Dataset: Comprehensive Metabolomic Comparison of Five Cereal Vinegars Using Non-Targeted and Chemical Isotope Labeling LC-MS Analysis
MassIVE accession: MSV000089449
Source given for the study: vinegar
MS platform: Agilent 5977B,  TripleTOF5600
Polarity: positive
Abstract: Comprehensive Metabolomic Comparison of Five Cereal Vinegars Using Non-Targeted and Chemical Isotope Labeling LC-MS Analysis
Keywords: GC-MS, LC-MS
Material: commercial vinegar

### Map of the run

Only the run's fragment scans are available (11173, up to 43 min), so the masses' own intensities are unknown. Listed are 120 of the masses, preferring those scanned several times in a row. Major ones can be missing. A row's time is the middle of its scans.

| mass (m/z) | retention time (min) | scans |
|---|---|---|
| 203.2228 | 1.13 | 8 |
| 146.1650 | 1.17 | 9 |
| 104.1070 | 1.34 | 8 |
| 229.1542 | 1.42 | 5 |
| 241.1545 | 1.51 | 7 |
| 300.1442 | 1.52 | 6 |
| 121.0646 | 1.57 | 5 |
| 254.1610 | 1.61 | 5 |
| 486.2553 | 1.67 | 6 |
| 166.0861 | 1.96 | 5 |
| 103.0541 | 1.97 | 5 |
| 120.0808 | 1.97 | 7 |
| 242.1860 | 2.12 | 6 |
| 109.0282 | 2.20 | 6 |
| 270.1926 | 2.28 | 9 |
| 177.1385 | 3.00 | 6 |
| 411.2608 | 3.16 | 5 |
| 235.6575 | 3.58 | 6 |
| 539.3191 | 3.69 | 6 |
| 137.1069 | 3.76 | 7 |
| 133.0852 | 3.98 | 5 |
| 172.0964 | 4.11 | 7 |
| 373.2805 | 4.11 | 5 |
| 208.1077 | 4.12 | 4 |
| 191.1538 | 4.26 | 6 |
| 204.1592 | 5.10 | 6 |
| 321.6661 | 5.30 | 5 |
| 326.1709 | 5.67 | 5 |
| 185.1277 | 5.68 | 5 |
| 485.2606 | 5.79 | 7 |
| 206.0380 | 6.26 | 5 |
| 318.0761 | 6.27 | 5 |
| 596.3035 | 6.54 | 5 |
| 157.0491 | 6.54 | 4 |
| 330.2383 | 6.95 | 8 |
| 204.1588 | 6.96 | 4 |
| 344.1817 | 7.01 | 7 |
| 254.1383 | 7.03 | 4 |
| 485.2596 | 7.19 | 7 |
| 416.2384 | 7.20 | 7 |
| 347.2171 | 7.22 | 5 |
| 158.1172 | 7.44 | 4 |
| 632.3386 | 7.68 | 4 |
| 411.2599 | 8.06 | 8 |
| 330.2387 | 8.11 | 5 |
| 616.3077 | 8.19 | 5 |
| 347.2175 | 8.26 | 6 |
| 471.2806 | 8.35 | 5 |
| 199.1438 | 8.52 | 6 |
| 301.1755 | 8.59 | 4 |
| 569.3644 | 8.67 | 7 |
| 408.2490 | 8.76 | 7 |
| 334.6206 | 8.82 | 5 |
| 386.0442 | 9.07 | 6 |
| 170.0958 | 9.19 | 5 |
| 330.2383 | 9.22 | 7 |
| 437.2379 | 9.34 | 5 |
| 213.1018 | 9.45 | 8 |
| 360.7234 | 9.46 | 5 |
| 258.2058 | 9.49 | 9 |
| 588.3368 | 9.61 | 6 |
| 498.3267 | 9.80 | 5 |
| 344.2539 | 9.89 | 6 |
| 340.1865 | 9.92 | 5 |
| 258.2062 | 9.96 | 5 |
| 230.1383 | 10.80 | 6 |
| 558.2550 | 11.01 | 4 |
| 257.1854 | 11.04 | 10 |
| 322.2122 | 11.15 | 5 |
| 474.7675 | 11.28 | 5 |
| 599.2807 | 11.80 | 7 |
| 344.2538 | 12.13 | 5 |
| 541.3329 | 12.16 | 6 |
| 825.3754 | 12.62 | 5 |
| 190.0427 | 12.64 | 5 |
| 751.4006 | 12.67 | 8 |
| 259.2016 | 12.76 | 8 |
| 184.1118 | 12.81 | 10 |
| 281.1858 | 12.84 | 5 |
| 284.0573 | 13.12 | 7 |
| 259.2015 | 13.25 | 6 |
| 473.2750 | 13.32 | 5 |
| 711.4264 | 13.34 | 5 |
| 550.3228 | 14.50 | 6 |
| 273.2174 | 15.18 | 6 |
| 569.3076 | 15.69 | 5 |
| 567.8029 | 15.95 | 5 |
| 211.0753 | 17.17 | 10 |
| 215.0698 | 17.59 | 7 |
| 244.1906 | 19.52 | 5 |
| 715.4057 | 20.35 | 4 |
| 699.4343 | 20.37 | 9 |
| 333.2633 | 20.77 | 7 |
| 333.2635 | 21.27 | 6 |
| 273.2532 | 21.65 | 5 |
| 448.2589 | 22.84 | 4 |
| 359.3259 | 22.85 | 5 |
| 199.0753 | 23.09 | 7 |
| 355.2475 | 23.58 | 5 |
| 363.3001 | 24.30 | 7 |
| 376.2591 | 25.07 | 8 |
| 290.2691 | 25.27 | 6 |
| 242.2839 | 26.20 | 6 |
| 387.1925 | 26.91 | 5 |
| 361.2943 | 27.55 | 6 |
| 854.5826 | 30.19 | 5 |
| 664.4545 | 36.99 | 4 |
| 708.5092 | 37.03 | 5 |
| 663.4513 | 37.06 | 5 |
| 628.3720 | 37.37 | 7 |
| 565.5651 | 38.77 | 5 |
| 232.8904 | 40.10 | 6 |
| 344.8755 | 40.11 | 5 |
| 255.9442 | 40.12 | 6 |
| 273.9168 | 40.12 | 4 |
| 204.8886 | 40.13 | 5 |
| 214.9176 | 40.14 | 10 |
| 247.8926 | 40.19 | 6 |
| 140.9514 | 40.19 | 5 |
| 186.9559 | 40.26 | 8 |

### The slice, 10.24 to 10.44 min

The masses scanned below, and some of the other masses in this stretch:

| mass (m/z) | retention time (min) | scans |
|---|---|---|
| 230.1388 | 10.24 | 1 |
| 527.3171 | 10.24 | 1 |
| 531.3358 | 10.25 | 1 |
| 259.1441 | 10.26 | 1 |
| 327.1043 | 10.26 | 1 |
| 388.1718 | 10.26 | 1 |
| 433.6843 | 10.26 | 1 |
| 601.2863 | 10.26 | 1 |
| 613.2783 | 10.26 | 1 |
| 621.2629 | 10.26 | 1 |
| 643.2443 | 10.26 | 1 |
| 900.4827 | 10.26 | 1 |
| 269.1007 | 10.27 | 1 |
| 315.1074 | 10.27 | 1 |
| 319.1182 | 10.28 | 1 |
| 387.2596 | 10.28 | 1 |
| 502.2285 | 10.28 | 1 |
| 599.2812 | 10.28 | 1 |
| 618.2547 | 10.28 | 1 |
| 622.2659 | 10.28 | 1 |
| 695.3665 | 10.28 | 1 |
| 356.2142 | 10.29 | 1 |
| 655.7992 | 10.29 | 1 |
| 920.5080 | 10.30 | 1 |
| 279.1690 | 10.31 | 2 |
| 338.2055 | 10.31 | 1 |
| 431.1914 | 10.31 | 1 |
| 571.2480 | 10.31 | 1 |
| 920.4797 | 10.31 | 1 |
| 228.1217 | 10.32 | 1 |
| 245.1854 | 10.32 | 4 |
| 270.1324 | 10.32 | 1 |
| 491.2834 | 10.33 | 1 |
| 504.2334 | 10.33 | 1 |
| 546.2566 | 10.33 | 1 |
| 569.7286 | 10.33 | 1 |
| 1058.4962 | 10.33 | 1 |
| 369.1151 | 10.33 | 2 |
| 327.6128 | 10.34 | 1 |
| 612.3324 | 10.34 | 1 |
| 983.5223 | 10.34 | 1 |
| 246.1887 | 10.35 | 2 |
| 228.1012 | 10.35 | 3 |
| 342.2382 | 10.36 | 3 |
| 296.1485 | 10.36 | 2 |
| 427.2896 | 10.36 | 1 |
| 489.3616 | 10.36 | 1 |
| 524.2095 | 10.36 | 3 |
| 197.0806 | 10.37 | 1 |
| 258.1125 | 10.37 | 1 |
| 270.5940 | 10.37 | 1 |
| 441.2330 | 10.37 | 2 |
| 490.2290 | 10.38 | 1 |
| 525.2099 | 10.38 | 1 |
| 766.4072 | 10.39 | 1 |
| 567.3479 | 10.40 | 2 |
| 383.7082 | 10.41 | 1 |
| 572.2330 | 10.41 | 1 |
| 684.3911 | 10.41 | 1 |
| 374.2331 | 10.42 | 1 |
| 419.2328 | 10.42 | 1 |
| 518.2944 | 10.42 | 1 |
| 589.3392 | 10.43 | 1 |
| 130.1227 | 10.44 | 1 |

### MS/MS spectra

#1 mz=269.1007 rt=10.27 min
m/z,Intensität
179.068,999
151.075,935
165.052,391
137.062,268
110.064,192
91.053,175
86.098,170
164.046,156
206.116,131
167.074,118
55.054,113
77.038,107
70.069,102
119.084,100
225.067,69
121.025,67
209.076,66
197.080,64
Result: By mass alone: 77.038 C6H5+, 55.054 C4H7+.

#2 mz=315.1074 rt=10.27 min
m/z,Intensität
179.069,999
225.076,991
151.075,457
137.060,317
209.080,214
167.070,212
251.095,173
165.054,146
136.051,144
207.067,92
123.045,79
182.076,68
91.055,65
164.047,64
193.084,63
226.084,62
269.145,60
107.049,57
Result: Ion C14H19O8+, likely [M+H]+ of C14H18O8; structure open. Estimated probability 0.73.
Peaks:
91.055: C7H7+
107.049: C7H7O+
123.045: C7H7O2+
136.051: C8H8O2+•
137.060: C8H9O2+
151.075: C9H11O2+
165.054: C9H9O3+
167.070: C9H11O3+
179.069: C10H11O3+
209.080: C11H13O4+
225.076: C11H13O5+

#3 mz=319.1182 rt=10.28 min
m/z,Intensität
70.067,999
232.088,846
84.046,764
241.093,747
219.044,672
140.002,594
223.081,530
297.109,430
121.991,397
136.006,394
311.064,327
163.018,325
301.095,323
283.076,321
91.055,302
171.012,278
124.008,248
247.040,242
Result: By mass alone: 91.055 C7H7+, 84.046 C4H6NO+. Commonly read as 91.055 (benzyl or tropylium), 84.046 (glutamate or glutamine fragment), though other structures fit.

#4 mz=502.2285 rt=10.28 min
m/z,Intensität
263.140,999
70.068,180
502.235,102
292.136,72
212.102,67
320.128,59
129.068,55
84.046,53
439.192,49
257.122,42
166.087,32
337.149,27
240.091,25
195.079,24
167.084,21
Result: Ion C24H32N5O7+, likely [M+H]+ of C24H31N5O7; structure open. Estimated probability 0.98.
Ranked candidates for C24H31N5O7 [M+H]+:
NC(=O)CCC(NC(=O)C1CCC(=O)N1)C(=O)N1CCCC1C(=O)NC(Cc1ccccc1)C(=O)O (in silico) 17%
none of these 83%
Peaks:
212.102: C9H14N3O3+
263.140: C14H19N2O3+
320.128: C20H18NO3+
502.235: C24H32N5O7+ (precursor)

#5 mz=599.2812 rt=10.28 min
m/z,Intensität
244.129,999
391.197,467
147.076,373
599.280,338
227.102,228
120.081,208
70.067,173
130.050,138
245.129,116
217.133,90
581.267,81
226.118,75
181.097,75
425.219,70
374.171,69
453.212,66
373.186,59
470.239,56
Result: Ion C29H39N6O8+, likely [M+H]+ of C29H38N6O8; structure open. Estimated probability 0.85.
Ranked candidates for C29H38N6O8 [M+H]+:
NC(=O)CCC(NC(=O)C1CCCN1C(=O)C(Cc1ccccc1)NC(=O)C1CCCN1C(=O)C1CCC(=O)N1)C(=O)O (in silico) 11%
none of these 89%
Peaks:
120.081: C8H10N+
130.050: C5H8NO3+
147.076: C5H11N2O3+
181.097: C9H13N2O2+
226.118: C10H16N3O3+
227.102: C10H15N2O4+
244.129: C10H18N3O4+
374.171: C19H24N3O5+
470.239: C24H32N5O5+
599.280: C29H39N6O8+ (precursor)

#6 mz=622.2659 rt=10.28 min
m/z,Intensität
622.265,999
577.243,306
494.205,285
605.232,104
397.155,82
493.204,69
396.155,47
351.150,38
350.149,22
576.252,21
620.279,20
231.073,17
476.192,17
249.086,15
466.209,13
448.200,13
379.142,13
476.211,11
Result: Best ion formula, uncertain: C35H36N5O6+. Estimated probability 0.57.
Peaks:
231.073: C7H11N4O5+
350.149: C20H20N3O3+
351.150: C24H19N2O+
396.155: C21H22N3O5+
397.155: C25H21N2O3+
466.209: C24H28N5O5+
476.192: C25H26N5O5+
577.243: C34H33N4O5+
622.265: C35H36N5O6+ (precursor)

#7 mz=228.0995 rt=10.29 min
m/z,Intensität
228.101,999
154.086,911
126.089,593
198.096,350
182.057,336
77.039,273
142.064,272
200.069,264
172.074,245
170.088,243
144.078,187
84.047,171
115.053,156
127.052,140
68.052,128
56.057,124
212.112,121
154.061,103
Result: Best ion formula, uncertain: C14H14NO2+. This scan alone may not settle the call. Much of the strong signal is not assigned to this ion.

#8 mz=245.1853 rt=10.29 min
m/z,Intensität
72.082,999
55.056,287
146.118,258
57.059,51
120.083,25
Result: Composition C12H25N2O3+; not identified further. This scan alone may not settle the call. Much of the strong signal is not assigned to this ion.

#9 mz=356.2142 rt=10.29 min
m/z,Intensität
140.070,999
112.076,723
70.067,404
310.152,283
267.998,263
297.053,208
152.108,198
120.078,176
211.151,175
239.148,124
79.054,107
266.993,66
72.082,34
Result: Ion C17H30N3O5+, likely [M+H]+ of C17H29N3O5; structure open. Estimated probability 0.94.
Ranked candidates for C17H29N3O5 [M+H]+:
CC(=O)N1CCCC1C(=O)NC(C(=O)NC(C(=O)O)C(C)C)C(C)C (in silico) 15%
none of these 85%
Peaks:
79.054: C6H7+
112.076: C6H10NO+
140.070: C7H10NO2+
152.108: C9H14NO+
310.152: C15H22N2O5+•

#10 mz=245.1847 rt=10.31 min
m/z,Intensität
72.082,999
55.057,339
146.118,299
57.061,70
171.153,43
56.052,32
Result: Composition C12H25N2O3+; not identified further. This scan alone may not settle the call.

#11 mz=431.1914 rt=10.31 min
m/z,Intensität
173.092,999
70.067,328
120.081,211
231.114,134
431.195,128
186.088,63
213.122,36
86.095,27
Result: Ion C21H27N4O6+, likely [M+H]+ of C21H26N4O6; structure open. Estimated probability 0.85.
Peaks:
120.081: C8H10N+
173.092: C7H13N2O3+
186.088: C7H12N3O3+
231.114: C13H15N2O2+
431.195: C21H27N4O6+ (precursor)

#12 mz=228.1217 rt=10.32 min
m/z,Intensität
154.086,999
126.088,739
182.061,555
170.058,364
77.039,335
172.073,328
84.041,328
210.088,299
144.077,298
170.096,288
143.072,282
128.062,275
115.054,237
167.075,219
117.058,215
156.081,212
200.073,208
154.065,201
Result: By mass alone: 77.039 C6H5+.

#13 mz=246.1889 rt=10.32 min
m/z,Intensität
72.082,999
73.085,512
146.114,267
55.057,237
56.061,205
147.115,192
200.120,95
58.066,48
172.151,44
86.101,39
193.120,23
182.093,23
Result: Composition C12H25N2O3+; not identified further. What was isolated is the M+1 isotope of that ion.

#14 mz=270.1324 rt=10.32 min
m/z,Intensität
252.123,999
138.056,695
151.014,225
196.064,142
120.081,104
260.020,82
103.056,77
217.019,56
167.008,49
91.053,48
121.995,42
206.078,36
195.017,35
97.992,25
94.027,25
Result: Neutral losses: H2O to 252.123. Candidate ion formulas, none certain: C13H20NO5+, score 0.96. The first would be C13H19NO5 as [M+H]+. If C13H20NO5+: fragment formulas: 252.123 C13H18NO4+, 138.056 C7H8NO2+, 120.081 C8H10N+.

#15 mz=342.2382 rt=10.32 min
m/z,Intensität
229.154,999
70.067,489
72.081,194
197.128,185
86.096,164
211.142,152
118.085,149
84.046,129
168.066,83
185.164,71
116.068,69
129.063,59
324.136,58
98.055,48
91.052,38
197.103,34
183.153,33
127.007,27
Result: Ion C17H32N3O4+, likely [M+H]+ of C17H31N3O4; structure open. Estimated probability 0.79.
Ranked candidates for C17H31N3O4 [M+H]+:
diprotin A, CCC(C)C(N)C(=O)N1CCCC1C(=O)NC(C(=O)O)C(C)CC 24%
none of these 76%
Peaks:
72.081: C4H10N+
86.096: C5H12N+
168.066: C8H10NO3+
197.128: C10H17N2O2+
229.154: C11H21N2O3+

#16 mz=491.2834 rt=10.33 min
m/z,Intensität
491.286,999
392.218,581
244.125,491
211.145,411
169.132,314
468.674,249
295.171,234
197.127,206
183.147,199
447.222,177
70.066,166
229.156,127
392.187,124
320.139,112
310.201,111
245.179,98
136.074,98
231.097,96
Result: Best ion formula, uncertain: C25H39N4O6+. Estimated probability 0.57.
Ranked candidates for C25H38N4O6 [M+H]+:
CC(C)CC(NC(=O)C1CCCN1C(=O)C(N)C(C)C)C(=O)NC(Cc1ccc(O)cc1)C(=O)O (in silico) 5%
CCC(C)C(NC(=O)C(Cc1ccc(O)cc1)NC(=O)C(NC(=O)C1CCCN1)C(C)C)C(=O)O 5%
CCC(C)C(NC(=O)C1CCCN1C(=O)C(N)C(C)C)C(=O)NC(Cc1ccc(O)cc1)C(=O)O (in silico) 3%
none of these 87%
Peaks:
70.066: C4H8N+
211.145: C11H19N2O2+
229.156: C11H21N2O3+
231.097: C9H15N2O5+
244.125: C19H16+•
245.179: C16H23NO+•
295.171: C20H23O2+
310.201: C17H28NO4+
320.139: C16H20N2O5+•
392.218: C20H30N3O5+
447.222: C22H31N4O6+
491.286: C25H39N4O6+ (precursor)

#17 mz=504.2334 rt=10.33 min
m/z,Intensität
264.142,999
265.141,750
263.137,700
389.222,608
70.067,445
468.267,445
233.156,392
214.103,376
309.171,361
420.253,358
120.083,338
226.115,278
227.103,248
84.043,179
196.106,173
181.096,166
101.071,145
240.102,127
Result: By mass alone: 101.071 C4H9N2O+.

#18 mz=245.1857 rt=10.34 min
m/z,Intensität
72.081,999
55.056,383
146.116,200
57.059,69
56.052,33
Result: Ion C12H25N2O3+, likely [M+H]+ of C12H24N2O3; structure open. Estimated probability 0.98. Class: Carboxylic acids and derivatives.
Peaks:
72.081: C4H10N+

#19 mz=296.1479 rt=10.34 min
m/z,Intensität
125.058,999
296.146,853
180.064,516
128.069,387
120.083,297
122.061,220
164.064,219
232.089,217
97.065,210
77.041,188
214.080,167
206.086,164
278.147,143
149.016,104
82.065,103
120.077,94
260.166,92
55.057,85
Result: By mass alone: 82.065 C5H8N+.

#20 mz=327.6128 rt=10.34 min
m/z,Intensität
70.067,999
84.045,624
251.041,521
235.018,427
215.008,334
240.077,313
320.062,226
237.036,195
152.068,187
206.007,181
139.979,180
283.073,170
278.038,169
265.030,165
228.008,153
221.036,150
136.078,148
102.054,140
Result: By mass alone: 102.054 C4H8NO2+, 84.045 C4H6NO+. Commonly read as 84.045 (glutamate or glutamine fragment), though other structures fit.

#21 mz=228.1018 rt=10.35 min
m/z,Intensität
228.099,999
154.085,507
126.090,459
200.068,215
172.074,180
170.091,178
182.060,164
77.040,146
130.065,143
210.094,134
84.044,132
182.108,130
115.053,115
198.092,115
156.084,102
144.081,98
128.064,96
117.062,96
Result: Neutral losses: CH2O to 198.092, C2H6O to 182.060. By mass alone: 144.081 C10H10N+, 130.065 C9H8N+, 84.044 C4H6NO+. Commonly read as 130.065 (indole methylene), 84.044 (glutamate or glutamine fragment), though other structures fit.

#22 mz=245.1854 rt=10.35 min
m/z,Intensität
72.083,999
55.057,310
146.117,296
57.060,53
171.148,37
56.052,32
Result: Composition C12H25N2O3+; not identified further. This scan alone may not settle the call. Much of the strong signal is not assigned to this ion.

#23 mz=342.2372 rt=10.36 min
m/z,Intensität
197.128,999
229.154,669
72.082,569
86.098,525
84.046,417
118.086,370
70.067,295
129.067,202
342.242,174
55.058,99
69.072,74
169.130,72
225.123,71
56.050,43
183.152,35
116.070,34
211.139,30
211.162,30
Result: Ion C17H32N3O4+, likely [M+H]+ of C17H31N3O4; structure open. Estimated probability 0.80.
Ranked candidates for C17H31N3O4 [M+H]+:
diprotin A, CCC(C)C(N)C(=O)N1CCCC1C(=O)NC(C(=O)O)C(C)CC 24%
none of these 76%
Peaks:
56.050: C3H6N+
118.086: C5H12NO2+
197.128: C10H17N2O2+
225.123: C11H17N2O3+
229.154: C11H21N2O3+
342.242: C17H32N3O4+ (precursor)

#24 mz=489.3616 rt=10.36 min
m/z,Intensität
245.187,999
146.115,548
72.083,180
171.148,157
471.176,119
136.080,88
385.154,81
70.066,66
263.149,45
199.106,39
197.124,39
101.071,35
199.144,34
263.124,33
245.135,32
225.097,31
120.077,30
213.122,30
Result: Composition C24H49N4O6+; not identified further. Estimated probability 0.99.
Peaks:
70.066: C4H8N+
171.148: C9H19N2O+
245.187: C12H25N2O3+

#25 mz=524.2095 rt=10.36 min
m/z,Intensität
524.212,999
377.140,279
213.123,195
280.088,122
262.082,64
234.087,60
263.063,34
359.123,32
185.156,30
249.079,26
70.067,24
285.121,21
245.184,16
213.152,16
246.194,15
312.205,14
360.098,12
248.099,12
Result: Ion C24H31N5NaO7+, likely [M+Na]+ of C24H31N5O7; structure open. Estimated probability 0.93.
Ranked candidates for C24H31N5O7 [M+Na]+:
NC(=O)CCC(NC(=O)C1CCC(=O)N1)C(=O)N1CCCC1C(=O)NC(Cc1ccccc1)C(=O)O (in silico) 11%
none of these 89%
Peaks:
213.123: C10H17N2O3+
248.099: C7H14N5O5+
262.082: C12H12N3O4+
524.212: C24H31N5NaO7+ (precursor)

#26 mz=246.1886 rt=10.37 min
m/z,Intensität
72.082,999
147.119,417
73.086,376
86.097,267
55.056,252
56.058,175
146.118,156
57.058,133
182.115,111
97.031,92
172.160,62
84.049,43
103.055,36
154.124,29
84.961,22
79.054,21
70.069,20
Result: Ion C12H25N2O3+, likely [M+H]+ of C12H24N2O3; structure open. What was isolated is the M+1 isotope of that ion. Estimated probability 0.84.

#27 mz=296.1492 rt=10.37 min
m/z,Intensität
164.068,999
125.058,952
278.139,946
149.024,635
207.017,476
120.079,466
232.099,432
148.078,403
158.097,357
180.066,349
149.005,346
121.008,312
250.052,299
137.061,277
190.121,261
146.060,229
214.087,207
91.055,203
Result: Best ion formula, uncertain: C15H22NO5+. Estimated probability 0.62.
Peaks:
91.055: C7H7+
137.061: C8H9O2+
146.060: C9H8NO+
149.024: C8H5O3+
158.097: C11H12N+
180.066: C9H10NO3+
214.087: C13H12NO2+
278.139: C15H20NO4+

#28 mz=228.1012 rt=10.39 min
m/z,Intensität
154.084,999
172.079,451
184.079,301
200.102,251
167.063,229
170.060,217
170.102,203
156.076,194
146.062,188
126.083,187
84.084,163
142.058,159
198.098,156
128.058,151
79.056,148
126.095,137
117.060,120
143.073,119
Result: Unknown.

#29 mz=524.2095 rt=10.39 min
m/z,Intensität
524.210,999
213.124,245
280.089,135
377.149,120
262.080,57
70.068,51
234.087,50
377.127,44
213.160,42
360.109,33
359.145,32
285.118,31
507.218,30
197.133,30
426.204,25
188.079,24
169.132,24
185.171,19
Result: Ion C24H31N5NaO7+, likely [M+Na]+ of C24H31N5O7; structure open. Estimated probability 0.93.
Ranked candidates for C24H31N5O7 [M+Na]+:
NC(=O)CCC(NC(=O)C1CCC(=O)N1)C(=O)N1CCCC1C(=O)NC(Cc1ccccc1)C(=O)O (in silico) 11%
none of these 89%
Peaks:
169.132: C7H18N2NaO+
197.133: C15H17+
426.204: C23H28N3O5+
524.210: C24H31N5NaO7+ (precursor)

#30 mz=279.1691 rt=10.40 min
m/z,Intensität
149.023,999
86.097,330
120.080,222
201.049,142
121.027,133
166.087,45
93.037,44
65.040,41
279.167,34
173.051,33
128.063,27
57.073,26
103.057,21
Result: Ion C15H23N2O3+, likely [M+H]+ of C15H22N2O3; structure open. Estimated probability 0.99.
Ranked candidates for C15H22N2O3 [M+H]+:
H-Leu-Phe-OH, CC(C)CC(N)C(=O)NC(Cc1ccccc1)C(=O)O 5%
H-Phe-Leu-OH, CC(C)CC(NC(=O)C(N)Cc1ccccc1)C(=O)O 5%
none of these 90%
Peaks:
86.097: C5H12N+
120.080: C8H10N+
149.023: C8H5O3+
166.087: C9H12NO2+

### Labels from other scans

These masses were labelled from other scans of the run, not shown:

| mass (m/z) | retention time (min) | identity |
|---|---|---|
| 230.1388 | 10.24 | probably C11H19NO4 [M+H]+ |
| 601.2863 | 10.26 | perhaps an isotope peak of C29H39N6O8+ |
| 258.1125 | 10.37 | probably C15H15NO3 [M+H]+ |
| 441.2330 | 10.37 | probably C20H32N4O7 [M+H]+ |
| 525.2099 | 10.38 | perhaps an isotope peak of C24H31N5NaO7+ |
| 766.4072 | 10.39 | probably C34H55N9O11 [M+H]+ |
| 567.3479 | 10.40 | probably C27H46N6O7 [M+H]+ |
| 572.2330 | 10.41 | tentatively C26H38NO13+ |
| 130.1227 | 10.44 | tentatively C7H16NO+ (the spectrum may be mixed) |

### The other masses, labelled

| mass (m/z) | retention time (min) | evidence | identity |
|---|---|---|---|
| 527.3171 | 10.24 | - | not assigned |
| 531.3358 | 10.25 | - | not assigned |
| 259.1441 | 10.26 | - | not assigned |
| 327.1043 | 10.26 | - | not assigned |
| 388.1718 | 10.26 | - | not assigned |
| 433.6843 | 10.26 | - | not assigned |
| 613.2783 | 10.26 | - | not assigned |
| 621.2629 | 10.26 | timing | probably [M+Na]+ of the molecule that gives 599.2812 (C29H38N6O8) |
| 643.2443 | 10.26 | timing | probably [M+2Na-H]+ of the molecule that gives 599.2812 (C29H38N6O8) |
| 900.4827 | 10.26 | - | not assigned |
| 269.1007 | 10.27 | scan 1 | not assigned |
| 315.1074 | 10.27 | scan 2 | probably C14H18O8 [M+H]+ |
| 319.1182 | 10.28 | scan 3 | not assigned |
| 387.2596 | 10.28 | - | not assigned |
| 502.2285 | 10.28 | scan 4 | probably C24H31N5O7 [M+H]+ |
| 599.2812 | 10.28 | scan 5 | probably C29H38N6O8 [M+H]+ |
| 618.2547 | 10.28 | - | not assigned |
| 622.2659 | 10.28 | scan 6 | tentatively C35H36N5O6+ |
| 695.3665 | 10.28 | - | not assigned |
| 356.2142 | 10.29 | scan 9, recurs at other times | probably C17H29N3O5 [M+H]+ (perhaps background, or a peak's tail) |
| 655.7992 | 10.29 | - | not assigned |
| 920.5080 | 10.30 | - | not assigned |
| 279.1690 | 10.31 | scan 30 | probably C15H22N2O3 [M+H]+ |
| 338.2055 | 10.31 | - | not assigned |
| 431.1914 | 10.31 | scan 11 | probably C21H26N4O6 [M+H]+ |
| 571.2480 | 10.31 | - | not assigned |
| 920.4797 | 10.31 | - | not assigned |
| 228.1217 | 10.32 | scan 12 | not assigned |
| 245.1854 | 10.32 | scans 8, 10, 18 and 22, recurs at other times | probably C12H24N2O3 [M+H]+ (perhaps background, or a peak's tail) |
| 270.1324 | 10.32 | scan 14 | not assigned |
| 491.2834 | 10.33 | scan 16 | tentatively C25H39N4O6+ |
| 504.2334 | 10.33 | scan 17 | not assigned |
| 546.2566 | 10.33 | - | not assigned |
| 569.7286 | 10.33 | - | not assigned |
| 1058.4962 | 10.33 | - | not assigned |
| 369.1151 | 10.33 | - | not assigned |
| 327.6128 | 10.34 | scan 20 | not assigned |
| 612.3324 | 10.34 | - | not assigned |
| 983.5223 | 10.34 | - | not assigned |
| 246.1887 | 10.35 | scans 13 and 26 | perhaps an isotope peak of C12H25N2O3+ |
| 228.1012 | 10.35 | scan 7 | tentatively C14H14NO2+ (the spectrum may be mixed) |
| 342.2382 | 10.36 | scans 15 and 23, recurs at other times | probably C17H31N3O4 [M+H]+ (perhaps background, or a peak's tail) |
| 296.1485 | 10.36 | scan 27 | tentatively C15H22NO5+ |
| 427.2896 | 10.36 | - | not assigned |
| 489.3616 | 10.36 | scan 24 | C24H49N4O6+ |
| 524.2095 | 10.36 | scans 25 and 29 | probably C24H31N5O7 [M+Na]+ |
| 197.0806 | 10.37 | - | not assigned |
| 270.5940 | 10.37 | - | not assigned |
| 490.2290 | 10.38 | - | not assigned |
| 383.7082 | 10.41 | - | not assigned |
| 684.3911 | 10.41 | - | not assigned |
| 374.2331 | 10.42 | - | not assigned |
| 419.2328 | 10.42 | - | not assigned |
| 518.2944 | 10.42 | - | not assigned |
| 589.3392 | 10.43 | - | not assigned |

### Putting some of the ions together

- At 10.28 min, 3 masses probably come from one molecule, C29H38N6O8: 599.2812 [M+H]+, 621.2629 [M+Na]+ and 643.2443 [M+2Na-H]+.